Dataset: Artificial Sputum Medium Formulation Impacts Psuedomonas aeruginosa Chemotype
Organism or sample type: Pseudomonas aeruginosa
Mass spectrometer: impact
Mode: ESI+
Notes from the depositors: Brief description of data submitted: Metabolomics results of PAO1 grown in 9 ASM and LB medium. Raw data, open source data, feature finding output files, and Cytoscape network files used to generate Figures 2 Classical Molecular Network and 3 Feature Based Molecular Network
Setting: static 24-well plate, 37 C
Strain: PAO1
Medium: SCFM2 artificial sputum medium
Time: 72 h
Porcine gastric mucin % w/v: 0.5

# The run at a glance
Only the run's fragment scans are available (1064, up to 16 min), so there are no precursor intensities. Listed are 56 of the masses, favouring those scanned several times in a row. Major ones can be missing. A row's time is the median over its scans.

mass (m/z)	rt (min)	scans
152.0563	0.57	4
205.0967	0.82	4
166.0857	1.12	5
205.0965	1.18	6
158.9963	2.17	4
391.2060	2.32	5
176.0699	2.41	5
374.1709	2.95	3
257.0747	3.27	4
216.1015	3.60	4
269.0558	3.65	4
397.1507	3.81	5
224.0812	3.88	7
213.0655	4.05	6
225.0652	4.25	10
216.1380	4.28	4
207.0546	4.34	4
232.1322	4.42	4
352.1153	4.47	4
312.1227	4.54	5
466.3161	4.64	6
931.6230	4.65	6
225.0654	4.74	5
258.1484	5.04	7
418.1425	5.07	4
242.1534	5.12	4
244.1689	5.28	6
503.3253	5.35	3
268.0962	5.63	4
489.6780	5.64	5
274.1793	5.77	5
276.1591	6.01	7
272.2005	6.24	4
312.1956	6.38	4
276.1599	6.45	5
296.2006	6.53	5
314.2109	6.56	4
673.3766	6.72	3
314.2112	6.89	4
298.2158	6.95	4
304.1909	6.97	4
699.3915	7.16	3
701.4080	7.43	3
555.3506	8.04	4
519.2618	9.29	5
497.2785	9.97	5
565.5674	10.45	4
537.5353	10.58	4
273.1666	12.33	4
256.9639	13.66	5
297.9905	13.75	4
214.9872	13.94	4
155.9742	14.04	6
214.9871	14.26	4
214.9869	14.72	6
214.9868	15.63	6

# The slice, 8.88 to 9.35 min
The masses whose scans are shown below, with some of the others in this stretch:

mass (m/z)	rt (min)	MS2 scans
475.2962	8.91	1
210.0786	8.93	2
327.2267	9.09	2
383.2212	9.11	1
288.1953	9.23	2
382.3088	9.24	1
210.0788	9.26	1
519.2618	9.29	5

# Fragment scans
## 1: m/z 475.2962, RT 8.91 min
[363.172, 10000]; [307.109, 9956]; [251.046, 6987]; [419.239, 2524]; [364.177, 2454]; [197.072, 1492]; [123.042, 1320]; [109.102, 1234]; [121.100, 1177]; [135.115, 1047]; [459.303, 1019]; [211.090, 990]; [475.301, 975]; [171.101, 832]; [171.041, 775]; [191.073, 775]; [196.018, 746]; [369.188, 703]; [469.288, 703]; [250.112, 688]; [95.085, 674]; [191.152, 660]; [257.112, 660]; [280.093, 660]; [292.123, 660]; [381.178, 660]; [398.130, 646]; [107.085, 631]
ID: Likely formula C28H43O4P ([M+H]+, ion C28H44O4P+). Likely class: Organic phosphoric acids and derivatives.
Ranked candidates for C28H43O4P [M+H]+: CC(C)(C)CC(C)(C)c1ccc(OP(=O)(O)Oc2ccc(C(C)(C)CC(C)(C)C)cc2)cc1, p=0.15; bis(2,4-ditert-butylphenyl) hydrogen phosphate, CC(C)(C)c1ccc(OP(=O)(O)Oc2ccc(C(C)(C)C)cc2C(C)(C)C)c(C(C)(C)C)c1, p=0.08; other, p=0.77
Peak assignments: 475.301 C28H44O4P+ (precursor); 363.172 C20H28O4P+ (loss of C8H16); 307.109 C16H20O4P+ (loss of C12H24); 251.046 C12H12O4P+; 107.085 C8H11+; 95.085 C7H11+

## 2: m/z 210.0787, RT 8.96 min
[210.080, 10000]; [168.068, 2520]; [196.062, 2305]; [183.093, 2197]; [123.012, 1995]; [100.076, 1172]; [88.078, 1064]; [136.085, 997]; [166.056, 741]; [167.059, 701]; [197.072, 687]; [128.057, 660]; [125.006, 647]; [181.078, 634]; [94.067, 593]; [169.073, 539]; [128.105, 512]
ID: Ion formula C7H16NO4S+; adduct and structure open. This scan alone may not settle the call.

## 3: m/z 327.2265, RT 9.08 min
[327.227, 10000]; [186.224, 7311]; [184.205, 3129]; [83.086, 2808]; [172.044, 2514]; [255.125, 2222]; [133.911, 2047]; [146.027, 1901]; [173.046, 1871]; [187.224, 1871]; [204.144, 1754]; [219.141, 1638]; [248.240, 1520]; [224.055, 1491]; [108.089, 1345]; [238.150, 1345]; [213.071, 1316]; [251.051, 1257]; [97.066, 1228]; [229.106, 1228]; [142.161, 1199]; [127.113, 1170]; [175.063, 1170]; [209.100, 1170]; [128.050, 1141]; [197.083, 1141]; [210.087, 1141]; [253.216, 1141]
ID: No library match. No formula scored well. Low-mass fragments fit 83.086 C6H11+.

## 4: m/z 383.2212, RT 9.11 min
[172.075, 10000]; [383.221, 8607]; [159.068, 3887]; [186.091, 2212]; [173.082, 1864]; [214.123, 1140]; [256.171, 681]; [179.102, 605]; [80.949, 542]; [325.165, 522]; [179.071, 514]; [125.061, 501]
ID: Tentative composition C24H31O4+. The call may need more than this one scan.

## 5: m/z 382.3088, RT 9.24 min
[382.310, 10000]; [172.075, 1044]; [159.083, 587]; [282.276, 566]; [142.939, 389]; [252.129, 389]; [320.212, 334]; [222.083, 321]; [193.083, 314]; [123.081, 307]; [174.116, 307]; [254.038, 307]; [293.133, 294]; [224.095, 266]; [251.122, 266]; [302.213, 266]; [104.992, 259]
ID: Tentative composition C26H40NO+. This scan alone may not settle the call.

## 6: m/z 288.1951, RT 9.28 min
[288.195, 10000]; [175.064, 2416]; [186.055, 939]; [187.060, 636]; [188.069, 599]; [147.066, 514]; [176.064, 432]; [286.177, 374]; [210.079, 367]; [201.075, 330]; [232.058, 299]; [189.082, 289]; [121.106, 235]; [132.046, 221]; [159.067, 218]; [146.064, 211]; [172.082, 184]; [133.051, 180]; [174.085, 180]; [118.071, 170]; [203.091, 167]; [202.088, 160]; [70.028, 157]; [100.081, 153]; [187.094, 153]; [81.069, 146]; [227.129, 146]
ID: Ion formula C18H26NO2+; adduct and structure open. This scan alone may not settle the call.

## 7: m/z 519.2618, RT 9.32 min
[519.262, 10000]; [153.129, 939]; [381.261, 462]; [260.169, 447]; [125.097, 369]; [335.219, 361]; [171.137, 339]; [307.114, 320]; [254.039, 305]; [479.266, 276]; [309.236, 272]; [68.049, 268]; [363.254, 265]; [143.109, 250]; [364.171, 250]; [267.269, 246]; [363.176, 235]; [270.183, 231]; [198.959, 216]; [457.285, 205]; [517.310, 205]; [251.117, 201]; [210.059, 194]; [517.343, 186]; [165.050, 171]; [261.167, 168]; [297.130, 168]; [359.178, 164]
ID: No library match. No formula scored well. Low-mass fragments fit 125.097 C8H13O+, 68.049 C4H6N+.

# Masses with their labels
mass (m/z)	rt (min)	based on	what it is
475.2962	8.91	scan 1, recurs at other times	probably C28H43O4P [M+H]+ (perhaps background, or a peak's tail)
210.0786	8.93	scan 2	probably C7H16NO4S+
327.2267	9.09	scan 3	not assigned
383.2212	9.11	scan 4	tentatively C24H31O4+
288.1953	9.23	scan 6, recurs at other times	probably C18H26NO2+ (perhaps background, or a peak's tail)
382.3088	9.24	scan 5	tentatively C26H40NO+
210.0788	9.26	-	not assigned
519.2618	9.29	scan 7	not assigned